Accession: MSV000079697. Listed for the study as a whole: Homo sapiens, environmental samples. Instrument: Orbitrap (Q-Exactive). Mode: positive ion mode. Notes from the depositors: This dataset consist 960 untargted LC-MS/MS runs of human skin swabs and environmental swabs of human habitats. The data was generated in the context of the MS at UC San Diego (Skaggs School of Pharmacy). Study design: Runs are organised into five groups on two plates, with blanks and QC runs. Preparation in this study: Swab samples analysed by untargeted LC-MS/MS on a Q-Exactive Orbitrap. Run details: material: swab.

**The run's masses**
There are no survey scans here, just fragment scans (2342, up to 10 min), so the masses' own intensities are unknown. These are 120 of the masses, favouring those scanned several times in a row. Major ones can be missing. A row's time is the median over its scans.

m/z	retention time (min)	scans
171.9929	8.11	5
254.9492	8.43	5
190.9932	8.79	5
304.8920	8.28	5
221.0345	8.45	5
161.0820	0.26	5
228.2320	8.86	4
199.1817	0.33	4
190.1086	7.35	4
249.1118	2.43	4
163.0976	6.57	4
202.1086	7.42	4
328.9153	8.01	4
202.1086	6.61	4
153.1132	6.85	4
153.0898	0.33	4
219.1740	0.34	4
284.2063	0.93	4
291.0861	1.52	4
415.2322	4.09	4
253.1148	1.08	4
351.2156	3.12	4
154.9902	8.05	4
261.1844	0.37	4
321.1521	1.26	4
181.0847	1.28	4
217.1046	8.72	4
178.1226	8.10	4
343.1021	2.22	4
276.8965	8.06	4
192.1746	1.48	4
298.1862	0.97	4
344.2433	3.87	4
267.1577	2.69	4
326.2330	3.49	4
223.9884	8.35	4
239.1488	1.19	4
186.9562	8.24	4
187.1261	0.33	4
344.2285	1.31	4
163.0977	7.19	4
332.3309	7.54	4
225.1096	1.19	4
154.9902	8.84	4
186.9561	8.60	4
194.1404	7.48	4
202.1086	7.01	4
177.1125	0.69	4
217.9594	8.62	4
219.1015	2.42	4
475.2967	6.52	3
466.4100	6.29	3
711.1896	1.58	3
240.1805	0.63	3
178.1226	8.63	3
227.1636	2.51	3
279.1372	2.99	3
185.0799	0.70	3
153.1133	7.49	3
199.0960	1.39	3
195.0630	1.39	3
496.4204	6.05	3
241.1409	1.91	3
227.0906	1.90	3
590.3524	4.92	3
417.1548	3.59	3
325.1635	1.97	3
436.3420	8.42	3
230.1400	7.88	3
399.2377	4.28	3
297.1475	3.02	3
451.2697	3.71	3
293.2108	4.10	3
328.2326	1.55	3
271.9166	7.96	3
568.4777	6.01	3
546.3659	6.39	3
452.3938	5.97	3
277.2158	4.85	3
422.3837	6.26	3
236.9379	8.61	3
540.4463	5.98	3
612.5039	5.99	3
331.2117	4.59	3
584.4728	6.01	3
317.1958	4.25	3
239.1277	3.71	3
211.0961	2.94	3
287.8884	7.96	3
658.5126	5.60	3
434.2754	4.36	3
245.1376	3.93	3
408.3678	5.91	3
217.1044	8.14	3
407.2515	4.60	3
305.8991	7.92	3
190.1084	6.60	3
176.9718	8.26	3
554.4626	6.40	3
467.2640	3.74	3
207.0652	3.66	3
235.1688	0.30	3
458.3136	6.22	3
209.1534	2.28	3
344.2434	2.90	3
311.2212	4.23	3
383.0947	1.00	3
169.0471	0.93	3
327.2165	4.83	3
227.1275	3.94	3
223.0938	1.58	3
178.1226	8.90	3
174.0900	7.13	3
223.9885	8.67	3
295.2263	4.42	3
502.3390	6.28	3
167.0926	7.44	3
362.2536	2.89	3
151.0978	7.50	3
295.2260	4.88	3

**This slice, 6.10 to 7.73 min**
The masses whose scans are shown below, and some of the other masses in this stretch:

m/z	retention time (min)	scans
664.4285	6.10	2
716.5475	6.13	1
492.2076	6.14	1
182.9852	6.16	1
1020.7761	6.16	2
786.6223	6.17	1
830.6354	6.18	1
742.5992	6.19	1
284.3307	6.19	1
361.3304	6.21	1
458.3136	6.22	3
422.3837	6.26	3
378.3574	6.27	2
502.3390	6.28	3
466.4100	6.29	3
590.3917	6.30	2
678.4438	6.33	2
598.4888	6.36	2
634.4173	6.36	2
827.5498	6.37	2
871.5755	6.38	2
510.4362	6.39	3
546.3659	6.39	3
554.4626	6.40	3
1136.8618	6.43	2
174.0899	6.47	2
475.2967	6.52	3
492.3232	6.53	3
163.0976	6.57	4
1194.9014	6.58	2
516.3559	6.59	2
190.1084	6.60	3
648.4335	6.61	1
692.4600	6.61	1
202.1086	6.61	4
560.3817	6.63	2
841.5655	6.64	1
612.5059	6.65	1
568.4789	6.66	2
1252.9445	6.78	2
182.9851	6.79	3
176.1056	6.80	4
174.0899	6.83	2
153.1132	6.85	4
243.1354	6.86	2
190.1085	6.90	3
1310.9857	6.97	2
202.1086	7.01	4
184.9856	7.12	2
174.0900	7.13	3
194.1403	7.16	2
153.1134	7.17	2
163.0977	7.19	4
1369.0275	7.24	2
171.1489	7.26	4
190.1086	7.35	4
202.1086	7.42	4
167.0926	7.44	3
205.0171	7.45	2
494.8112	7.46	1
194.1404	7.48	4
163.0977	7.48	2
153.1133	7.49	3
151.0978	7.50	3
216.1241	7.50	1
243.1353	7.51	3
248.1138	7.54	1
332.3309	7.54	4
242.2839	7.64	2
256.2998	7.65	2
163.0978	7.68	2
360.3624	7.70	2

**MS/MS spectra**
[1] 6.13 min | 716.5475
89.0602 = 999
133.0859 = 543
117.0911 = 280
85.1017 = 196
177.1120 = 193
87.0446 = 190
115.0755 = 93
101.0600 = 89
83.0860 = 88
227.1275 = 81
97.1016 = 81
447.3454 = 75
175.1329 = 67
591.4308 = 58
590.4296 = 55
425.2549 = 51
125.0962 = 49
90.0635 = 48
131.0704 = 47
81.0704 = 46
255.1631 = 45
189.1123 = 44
[M+NH4]+ of C36H74O12; a weak lead is CCCCCCCCCCCCCCOCCOCCOCCOCCOCCOCCOCCOCCOCCOCCOCCO or something close to it.
Annotated peaks: 227.1275 C12H19O4+; 189.1123 C9H17O4+; 177.1120 C8H17O4+; 175.1329 C9H19O3+; 131.0704 C6H11O3+; 117.0911 C6H13O2+; 115.0755 C6H11O2+; 101.0600 C5H9O2+; 97.1016 C7H13+; 89.0602 C4H9O2+; 87.0446 C4H7O2+; 85.1017 C6H13+; 83.0860 C6H11+; 81.0704 C6H9+

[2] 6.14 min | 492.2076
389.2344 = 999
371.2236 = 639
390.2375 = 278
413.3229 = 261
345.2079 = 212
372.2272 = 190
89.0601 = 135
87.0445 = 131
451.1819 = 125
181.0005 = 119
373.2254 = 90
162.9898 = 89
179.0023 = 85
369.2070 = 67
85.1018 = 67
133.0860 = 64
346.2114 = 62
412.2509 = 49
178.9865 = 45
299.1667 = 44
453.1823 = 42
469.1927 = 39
Fragments with one fitting formula: 89.0601 C4H9O2+, 87.0445 C4H7O2+, 85.1018 C6H13+. No confident formula. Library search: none.

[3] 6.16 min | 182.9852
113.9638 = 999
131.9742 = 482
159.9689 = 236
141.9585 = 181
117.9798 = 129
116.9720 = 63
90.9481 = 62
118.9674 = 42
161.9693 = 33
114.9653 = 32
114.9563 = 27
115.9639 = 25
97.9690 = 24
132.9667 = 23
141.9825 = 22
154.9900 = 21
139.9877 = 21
Reads as inorganic or metal-containing ion.

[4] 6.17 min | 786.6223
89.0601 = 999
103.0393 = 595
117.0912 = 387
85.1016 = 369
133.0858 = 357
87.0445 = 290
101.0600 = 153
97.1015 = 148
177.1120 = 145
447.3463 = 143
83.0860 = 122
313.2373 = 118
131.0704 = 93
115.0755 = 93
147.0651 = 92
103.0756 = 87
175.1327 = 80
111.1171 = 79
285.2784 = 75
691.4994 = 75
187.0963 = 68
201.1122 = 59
Fragments with one fitting formula: 131.0704 C6H11O3+, 117.0912 C6H13O2+, 115.0755 C6H11O2+, 111.1171 C8H15+, 103.0756 C5H11O2+, 103.0393 C4H7O3+, 101.0600 C5H9O2+, 97.1015 C7H13+, 89.0601 C4H9O2+, 87.0445 C4H7O2+, 85.1016 C6H13+, 83.0860 C6H11+. Often a marker: 89.0601 (polyethylene glycol unit); isomers are possible. No confident formula. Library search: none.

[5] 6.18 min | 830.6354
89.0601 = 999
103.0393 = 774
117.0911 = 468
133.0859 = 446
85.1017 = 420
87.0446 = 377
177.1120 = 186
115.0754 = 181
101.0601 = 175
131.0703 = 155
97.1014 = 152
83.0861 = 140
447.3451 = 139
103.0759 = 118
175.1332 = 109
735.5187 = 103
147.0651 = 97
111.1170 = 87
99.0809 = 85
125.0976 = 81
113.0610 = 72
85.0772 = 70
Fragments with one fitting formula: 131.0703 C6H11O3+, 117.0911 C6H13O2+, 115.0754 C6H11O2+, 111.1170 C8H15+, 103.0759 C5H11O2+, 103.0393 C4H7O3+, 101.0601 C5H9O2+, 99.0809 C6H11O+, 97.1014 C7H13+, 89.0601 C4H9O2+, 87.0446 C4H7O2+, 85.1017 C6H13+, 83.0861 C6H11+. Often a marker: 89.0601 (polyethylene glycol unit); isomers are possible. No confident formula. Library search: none.

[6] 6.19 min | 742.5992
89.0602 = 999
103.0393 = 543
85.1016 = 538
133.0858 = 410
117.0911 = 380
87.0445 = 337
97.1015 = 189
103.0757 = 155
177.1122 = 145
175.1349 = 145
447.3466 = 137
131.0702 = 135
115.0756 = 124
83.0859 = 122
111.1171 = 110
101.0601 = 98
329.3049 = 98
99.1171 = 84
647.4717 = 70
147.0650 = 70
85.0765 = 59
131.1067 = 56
Tentative composition C39H84NO11+. This scan alone may not settle the call.
Annotated peaks: 329.3049 C20H41O3+; 175.1349 C12H17N+•; 147.0650 C6H11O4+; 131.1067 C7H15O2+; 131.0702 C6H11O3+; 117.0911 C6H13O2+; 115.0756 C6H11O2+; 111.1171 C8H15+; 103.0757 C5H11O2+; 103.0393 C4H7O3+; 101.0601 C5H9O2+; 99.1171 C7H15+; 97.1015 C7H13+; 87.0445 C4H7O2+; 85.1016 C6H13+; 83.0859 C6H11+

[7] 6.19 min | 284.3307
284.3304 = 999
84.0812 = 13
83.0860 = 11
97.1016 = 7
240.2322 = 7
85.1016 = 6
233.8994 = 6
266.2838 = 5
Ion formula C19H42N+; adduct and structure open.

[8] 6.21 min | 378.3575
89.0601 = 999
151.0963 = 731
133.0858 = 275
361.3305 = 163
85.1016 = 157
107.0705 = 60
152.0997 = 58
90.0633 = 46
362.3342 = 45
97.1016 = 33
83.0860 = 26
[M+NH4]+ of C21H44O4; a weak lead is 2-[2-(2-pentadecoxyethoxy)ethoxy]ethanol, CCCCCCCCCCCCCCCOCCOCCOCCO or something close to it.
Annotated peaks: 361.3305 C21H45O4+; 151.0963 C6H15O4+; 107.0705 C4H11O3+; 85.1016 C6H13+

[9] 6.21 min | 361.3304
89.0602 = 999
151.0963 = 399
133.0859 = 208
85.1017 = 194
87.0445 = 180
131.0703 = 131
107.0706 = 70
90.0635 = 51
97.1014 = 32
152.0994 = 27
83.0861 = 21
Elutes with scan 8, and the two masses fit one molecule, C21H44O4, as [M+NH4]+ there and [M+H]+ here. [M+H]+ of C21H44O4; a weak lead is 2-[2-(2-pentadecoxyethoxy)ethoxy]ethanol, CCCCCCCCCCCCCCCOCCOCCOCCO or something close to it.
Annotated peaks: 151.0963 C6H15O4+; 131.0703 C6H11O3+; 107.0706 C4H11O3+; 87.0445 C4H7O2+; 85.1017 C6H13+

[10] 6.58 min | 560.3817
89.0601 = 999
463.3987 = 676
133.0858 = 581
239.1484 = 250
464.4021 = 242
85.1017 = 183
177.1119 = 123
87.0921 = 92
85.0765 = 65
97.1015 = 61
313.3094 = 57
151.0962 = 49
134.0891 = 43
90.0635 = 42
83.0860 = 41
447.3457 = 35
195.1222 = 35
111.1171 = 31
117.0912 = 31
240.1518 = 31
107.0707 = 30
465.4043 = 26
[M+NH4]+ of C26H54O9S; a weak lead is CCCCCCCCCCCCCCCCOCCOCCOCCOCCOCCOS(=O)(=O)O or something close to it. Likely class: Organic sulfuric acids and derivatives.
Annotated peaks: 463.3987 C26H55O6+; 313.3094 C20H41O2+; 239.1484 C10H23O6+; 177.1119 C8H17O4+; 151.0962 C6H15O4+; 97.1015 C7H13+; 89.0601 C4H9O2+; 85.1017 C6H13+; 83.0860 C6H11+

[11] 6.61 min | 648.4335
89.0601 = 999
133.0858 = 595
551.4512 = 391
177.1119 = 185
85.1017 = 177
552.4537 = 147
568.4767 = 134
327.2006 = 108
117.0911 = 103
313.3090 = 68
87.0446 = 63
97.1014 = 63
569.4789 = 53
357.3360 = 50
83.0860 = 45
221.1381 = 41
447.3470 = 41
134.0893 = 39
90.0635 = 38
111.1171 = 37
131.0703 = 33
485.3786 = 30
[M+NH4]+ of C30H62O11S; a weak lead is CCCCCCCCCCCCCCCCOCCOCCOCCOCCOCCOCCOCCOS(=O)(=O)O or something close to it.
Annotated peaks: 551.4512 C30H63O8+; 357.3360 C22H45O3+; 221.1381 C10H21O5+; 177.1119 C8H17O4+; 117.0911 C6H13O2+; 97.1014 C7H13+; 89.0601 C4H9O2+; 87.0446 C4H7O2+; 85.1017 C6H13+; 83.0860 C6H11+

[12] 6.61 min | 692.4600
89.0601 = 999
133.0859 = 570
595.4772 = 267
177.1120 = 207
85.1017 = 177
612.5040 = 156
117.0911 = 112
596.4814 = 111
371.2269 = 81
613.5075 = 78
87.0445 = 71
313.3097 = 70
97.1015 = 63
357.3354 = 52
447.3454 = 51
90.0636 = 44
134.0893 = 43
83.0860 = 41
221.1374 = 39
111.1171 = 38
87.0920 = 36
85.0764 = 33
Tentative composition C35H66NO12+. This spectrum alone may not be enough to confirm it.
Structure candidates for C35H62O12 [M+NH4]+, most likely first: 0.10 CCCCCCCCc1ccc(OCCOCCOCCOCCOCCOCCOCCOCCOCCOCCC(=O)O)cc1; 0.03 CCCCCCCCc1ccc(OCCOCCOCCOCCOCCOCCOCCOCCOCCOCC(=O)OC)cc1; 0.87 none of these
Annotated peaks: 371.2269 C16H35O9+; 357.3354 C22H45O3+; 313.3097 C20H41O2+; 177.1120 C8H17O4+; 117.0911 C6H13O2+; 97.1015 C7H13+; 89.0601 C4H9O2+; 87.0445 C4H7O2+; 85.1017 C6H13+; 83.0860 C6H11+

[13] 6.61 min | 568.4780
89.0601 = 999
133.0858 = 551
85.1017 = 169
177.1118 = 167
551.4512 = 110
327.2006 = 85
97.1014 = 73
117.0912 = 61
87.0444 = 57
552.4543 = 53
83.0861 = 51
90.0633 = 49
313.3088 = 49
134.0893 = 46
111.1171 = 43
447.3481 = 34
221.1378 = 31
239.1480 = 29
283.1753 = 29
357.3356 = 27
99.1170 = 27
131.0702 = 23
[M+NH4]+ of C30H62O8; a weak lead is CCCCCCCCCCCCCCCCOCCOCCOCCOCCOCCOCCOCCO or something close to it. Likely class: Organooxygen compounds.
Annotated peaks: 551.4512 C30H63O8+; 327.2006 C14H31O8+; 117.0912 C6H13O2+; 111.1171 C8H15+; 97.1014 C7H13+; 87.0444 C4H7O2+; 85.1017 C6H13+; 83.0861 C6H11+

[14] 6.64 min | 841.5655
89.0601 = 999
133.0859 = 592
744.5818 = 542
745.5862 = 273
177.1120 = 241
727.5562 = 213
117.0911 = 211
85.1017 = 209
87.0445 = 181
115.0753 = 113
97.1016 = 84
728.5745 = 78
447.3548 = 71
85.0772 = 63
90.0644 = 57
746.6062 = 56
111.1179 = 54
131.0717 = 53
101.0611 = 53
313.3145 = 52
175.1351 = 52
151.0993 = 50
Tentative composition C38H85N2O15S+. Another ion of the same compound would help confirm this.
Annotated peaks: 177.1120 C8H17O4+; 117.0911 C6H13O2+; 115.0753 C6H11O2+; 111.1179 C8H15+; 97.1016 C7H13+; 89.0601 C4H9O2+; 87.0445 C4H7O2+; 85.1017 C6H13+

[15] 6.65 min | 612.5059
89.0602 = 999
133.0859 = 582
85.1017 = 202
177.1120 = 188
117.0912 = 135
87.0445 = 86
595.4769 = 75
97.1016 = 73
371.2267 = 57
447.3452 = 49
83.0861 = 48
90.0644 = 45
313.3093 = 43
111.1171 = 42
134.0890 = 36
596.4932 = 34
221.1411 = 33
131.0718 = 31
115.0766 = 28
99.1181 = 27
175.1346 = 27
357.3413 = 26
[M+NH4]+ of C32H66O9; a weak lead is CCCCCCCCCCCCCCCCOCCOCCOCCOCCOCCOCCOCCOCCO or something close to it.
Annotated peaks: 595.4769 C32H67O9+; 371.2267 C16H35O9+; 313.3093 C20H41O2+; 117.0912 C6H13O2+; 111.1171 C8H15+; 97.1016 C7H13+; 87.0445 C4H7O2+; 85.1017 C6H13+; 83.0861 C6H11+

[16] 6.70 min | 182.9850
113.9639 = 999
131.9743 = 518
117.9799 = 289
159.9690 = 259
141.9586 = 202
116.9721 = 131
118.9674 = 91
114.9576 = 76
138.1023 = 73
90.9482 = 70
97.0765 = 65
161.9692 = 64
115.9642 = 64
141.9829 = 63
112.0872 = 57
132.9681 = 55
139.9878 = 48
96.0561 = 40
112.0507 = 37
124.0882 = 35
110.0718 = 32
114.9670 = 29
Reads as inorganic or metal-containing ion.

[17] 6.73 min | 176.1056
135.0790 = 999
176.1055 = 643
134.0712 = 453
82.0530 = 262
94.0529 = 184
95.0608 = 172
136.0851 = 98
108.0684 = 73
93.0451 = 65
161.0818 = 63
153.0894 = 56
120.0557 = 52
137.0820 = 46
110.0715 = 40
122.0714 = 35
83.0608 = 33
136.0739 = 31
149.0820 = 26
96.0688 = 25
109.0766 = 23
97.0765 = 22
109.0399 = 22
Fragments with one fitting formula: 134.0712 C7H8N3+, 120.0557 C6H6N3+. No confident formula. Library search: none.

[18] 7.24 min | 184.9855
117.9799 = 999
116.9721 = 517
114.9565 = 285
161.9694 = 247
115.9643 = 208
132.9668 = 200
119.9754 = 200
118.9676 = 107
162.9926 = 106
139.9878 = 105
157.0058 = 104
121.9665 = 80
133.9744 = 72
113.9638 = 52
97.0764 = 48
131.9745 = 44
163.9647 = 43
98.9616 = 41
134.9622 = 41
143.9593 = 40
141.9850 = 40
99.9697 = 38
Reads as inorganic or metal-containing ion.

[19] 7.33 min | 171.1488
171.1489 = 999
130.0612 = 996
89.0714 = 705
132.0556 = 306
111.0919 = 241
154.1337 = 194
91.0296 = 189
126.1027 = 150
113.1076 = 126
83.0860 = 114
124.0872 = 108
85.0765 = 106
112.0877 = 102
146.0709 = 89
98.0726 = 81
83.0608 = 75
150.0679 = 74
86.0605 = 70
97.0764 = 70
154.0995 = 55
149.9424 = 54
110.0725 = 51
Tentative composition C9H19N2O+. This scan alone may not settle the call.

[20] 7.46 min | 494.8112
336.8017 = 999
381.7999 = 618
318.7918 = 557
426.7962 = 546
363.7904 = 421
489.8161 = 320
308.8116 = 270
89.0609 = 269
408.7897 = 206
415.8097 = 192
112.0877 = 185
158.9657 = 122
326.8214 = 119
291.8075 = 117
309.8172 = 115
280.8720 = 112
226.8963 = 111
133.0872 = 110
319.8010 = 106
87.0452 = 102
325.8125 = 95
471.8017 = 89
Reads as inorganic or metal-containing ion.

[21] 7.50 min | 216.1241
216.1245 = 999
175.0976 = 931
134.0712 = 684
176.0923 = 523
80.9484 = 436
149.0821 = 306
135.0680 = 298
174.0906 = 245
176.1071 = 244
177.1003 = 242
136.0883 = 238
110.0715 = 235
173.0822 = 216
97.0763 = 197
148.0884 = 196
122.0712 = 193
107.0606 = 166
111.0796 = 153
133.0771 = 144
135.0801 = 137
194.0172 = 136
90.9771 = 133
Ion formula C11H14N5+; adduct and structure open. This scan alone may not settle the call.

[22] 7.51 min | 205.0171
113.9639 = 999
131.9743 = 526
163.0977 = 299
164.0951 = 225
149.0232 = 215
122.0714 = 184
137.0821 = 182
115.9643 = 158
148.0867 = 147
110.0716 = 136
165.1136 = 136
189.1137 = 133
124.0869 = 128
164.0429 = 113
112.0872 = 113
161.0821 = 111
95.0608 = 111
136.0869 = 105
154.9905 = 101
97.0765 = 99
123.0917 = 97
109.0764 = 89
Probably not a sample metabolite as such: iron adduct ion, FeC7H9N4+. This scan alone may not settle the call.

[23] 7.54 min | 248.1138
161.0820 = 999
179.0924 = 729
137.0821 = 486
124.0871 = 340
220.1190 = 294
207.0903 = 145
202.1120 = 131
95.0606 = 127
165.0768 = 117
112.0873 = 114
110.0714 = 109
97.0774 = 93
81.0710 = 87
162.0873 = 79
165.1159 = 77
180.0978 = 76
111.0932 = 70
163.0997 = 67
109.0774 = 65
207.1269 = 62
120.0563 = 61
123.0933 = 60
Tentative composition C11H14N5O2+.
Annotated peaks: 220.1190 C10H14N5O+; 179.0924 C8H11N4O+; 165.0768 C7H9N4O+; 161.0820 C8H9N4+; 137.0821 C6H9N4+; 124.0871 C6H10N3+; 120.0563 C6H6N3+; 112.0873 C5H10N3+; 110.0714 C5H8N3+; 95.0606 C5H7N2+

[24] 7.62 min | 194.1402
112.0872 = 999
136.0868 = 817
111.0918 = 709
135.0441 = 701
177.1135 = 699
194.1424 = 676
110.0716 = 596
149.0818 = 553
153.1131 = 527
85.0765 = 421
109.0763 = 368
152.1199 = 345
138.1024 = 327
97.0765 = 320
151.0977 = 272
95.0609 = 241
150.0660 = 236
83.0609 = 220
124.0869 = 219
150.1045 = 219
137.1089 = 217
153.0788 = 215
Ion formula C9H16N5+; adduct and structure open.
Annotated peaks: 194.1424 C9H16N5+ (precursor); 153.1131 C7H13N4+; 151.0977 C7H11N4+; 149.0818 C7H9N4+; 138.1024 C7H12N3+; 136.0868 C7H10N3+; 124.0869 C6H10N3+; 112.0872 C5H10N3+; 111.0918 C6H11N2+; 110.0716 C5H8N3+; 109.0763 C6H9N2+; 97.0765 C5H9N2+; 95.0609 C5H7N2+; 85.0765 C4H9N2+; 83.0609 C4H7N2+

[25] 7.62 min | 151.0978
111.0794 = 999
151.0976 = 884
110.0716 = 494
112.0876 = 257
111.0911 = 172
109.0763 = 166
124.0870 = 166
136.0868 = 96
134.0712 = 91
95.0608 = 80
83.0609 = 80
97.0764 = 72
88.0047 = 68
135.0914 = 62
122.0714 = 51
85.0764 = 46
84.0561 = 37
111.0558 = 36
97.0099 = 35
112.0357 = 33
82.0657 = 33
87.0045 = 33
Ion formula C7H11N4+; adduct and structure open.
Annotated peaks: 151.0976 C7H11N4+ (precursor); 134.0712 C7H8N3+; 124.0870 C6H10N3+; 122.0714 C6H8N3+; 112.0876 C5H10N3+; 111.0911 C6H11N2+; 110.0716 C5H8N3+; 109.0763 C6H9N2+; 97.0764 C5H9N2+; 95.0608 C5H7N2+; 85.0764 C4H9N2+; 83.0609 C4H7N2+

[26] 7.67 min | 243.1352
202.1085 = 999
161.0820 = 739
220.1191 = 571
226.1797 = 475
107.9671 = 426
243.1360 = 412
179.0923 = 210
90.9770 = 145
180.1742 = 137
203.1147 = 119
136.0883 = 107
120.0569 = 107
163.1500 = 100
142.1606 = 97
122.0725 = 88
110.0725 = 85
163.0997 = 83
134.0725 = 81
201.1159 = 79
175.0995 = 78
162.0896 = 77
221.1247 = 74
Ion formula C12H15N6+; adduct and structure open. Another ion of the same compound would help confirm this.

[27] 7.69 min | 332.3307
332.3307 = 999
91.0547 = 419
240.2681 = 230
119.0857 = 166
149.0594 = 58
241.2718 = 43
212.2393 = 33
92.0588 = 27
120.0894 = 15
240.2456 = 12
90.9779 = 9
Ion formula C23H42N+; adduct and structure open. Likely class: Benzene and substituted derivatives.
Annotated peaks: 332.3307 C23H42N+ (precursor); 240.2681 C16H34N+; 119.0857 C9H11+; 91.0547 C7H7+

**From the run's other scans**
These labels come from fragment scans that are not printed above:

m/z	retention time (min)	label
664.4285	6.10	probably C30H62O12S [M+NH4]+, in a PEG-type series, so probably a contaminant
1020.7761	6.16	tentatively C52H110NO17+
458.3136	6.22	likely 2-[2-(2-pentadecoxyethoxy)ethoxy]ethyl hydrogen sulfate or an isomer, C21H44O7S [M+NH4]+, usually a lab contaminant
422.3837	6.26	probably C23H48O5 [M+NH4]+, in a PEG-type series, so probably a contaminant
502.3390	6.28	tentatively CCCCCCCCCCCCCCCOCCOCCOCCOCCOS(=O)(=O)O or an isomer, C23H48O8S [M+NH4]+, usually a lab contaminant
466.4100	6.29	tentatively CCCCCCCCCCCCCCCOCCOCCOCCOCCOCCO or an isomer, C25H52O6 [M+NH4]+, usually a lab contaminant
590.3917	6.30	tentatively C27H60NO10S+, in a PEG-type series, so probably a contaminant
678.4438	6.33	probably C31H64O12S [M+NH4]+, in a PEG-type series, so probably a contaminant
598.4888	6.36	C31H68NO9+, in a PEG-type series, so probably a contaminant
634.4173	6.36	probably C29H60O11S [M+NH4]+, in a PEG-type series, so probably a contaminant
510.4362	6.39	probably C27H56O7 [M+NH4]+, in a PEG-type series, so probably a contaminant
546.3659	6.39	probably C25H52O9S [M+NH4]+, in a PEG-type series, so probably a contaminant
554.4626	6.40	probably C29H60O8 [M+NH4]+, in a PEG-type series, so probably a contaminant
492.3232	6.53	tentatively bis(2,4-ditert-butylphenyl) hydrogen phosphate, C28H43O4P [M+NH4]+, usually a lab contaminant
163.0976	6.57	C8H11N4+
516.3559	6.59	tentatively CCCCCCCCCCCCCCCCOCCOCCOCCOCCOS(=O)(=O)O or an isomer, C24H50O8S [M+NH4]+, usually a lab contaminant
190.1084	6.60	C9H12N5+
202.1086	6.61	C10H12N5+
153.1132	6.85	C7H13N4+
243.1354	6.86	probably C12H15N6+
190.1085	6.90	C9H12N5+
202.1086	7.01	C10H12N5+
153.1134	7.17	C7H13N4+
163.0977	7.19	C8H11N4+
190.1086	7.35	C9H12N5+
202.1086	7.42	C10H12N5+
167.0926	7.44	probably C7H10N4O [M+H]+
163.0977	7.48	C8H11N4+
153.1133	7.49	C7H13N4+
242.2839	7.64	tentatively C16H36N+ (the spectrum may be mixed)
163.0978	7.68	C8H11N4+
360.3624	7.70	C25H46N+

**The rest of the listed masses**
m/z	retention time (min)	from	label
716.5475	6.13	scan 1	tentatively CCCCCCCCCCCCCCOCCOCCOCCOCCOCCOCCOCCOCCOCCOCCOCCO or an isomer, C36H74O12 [M+NH4]+, usually a lab contaminant
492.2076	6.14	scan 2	no label
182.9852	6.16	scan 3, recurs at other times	probably an inorganic or metal-containing ion (perhaps background, or a peak's tail)
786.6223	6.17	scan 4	no label
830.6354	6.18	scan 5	no label
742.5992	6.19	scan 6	tentatively C39H84NO11+
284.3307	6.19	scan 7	probably C19H42N+
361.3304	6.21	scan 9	tentatively 2-[2-(2-pentadecoxyethoxy)ethoxy]ethanol or an isomer, C21H44O4 [M+H]+, usually a lab contaminant
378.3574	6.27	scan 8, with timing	probably [M+NH4]+ of the molecule that gives 361.3304 (tentatively 2-[2-(2-pentadecoxyethoxy)ethoxy]ethanol or an isomer), usually a lab contaminant
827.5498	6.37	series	probably a PEG-type polymer or detergent, one of a series with steps of C2H4O
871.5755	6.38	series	probably a PEG-type polymer or detergent, one of a series with steps of C2H4O
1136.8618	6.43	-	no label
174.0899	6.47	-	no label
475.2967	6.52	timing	probably [M+H]+ of the molecule that gives 492.3232 (C28H43O4P), usually a lab contaminant
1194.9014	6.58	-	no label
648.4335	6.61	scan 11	tentatively CCCCCCCCCCCCCCCCOCCOCCOCCOCCOCCOCCOCCOS(=O)(=O)O or an isomer, C30H62O11S [M+NH4]+, usually a lab contaminant
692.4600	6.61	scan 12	tentatively C35H66NO12+
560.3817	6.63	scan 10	tentatively CCCCCCCCCCCCCCCCOCCOCCOCCOCCOCCOS(=O)(=O)O or an isomer, C26H54O9S [M+NH4]+, usually a lab contaminant
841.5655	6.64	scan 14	tentatively C38H85N2O15S+
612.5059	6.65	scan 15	tentatively CCCCCCCCCCCCCCCCOCCOCCOCCOCCOCCOCCOCCOCCO or an isomer, C32H66O9 [M+NH4]+, usually a lab contaminant
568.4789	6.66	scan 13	tentatively CCCCCCCCCCCCCCCCOCCOCCOCCOCCOCCOCCOCCO or an isomer, C30H62O8 [M+NH4]+, usually a lab contaminant
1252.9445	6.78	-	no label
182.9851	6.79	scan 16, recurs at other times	probably an inorganic or metal-containing ion (perhaps background, or a peak's tail)
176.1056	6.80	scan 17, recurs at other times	no label (perhaps background, or a peak's tail)
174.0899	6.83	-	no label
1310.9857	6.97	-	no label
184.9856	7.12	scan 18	probably an inorganic or metal-containing ion
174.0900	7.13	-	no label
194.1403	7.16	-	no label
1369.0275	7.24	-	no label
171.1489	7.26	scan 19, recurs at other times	tentatively C9H19N2O+ (perhaps background, or a peak's tail)
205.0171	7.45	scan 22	probably an iron adduct ion
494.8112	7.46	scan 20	probably an inorganic or metal-containing ion
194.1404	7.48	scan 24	C9H16N5+
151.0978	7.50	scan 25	C7H11N4+
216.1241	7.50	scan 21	probably C11H14N5+
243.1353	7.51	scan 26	probably C12H15N6+
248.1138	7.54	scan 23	tentatively C11H14N5O2+
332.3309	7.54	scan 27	C23H42N+
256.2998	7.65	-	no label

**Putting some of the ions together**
- At 6.21 min, 2 masses probably come from one molecule, tentatively 2-[2-(2-pentadecoxyethoxy)ethoxy]ethanol or an isomer (C21H44O4), usually a lab contaminant: 361.3304 [M+H]+ and 378.3574 [M+NH4]+.
- At 6.53 min, 2 masses probably come from one molecule, tentatively bis(2,4-ditert-butylphenyl) hydrogen phosphate (C28H43O4P), usually a lab contaminant: 492.3232 [M+NH4]+ and 475.2967 [M+H]+.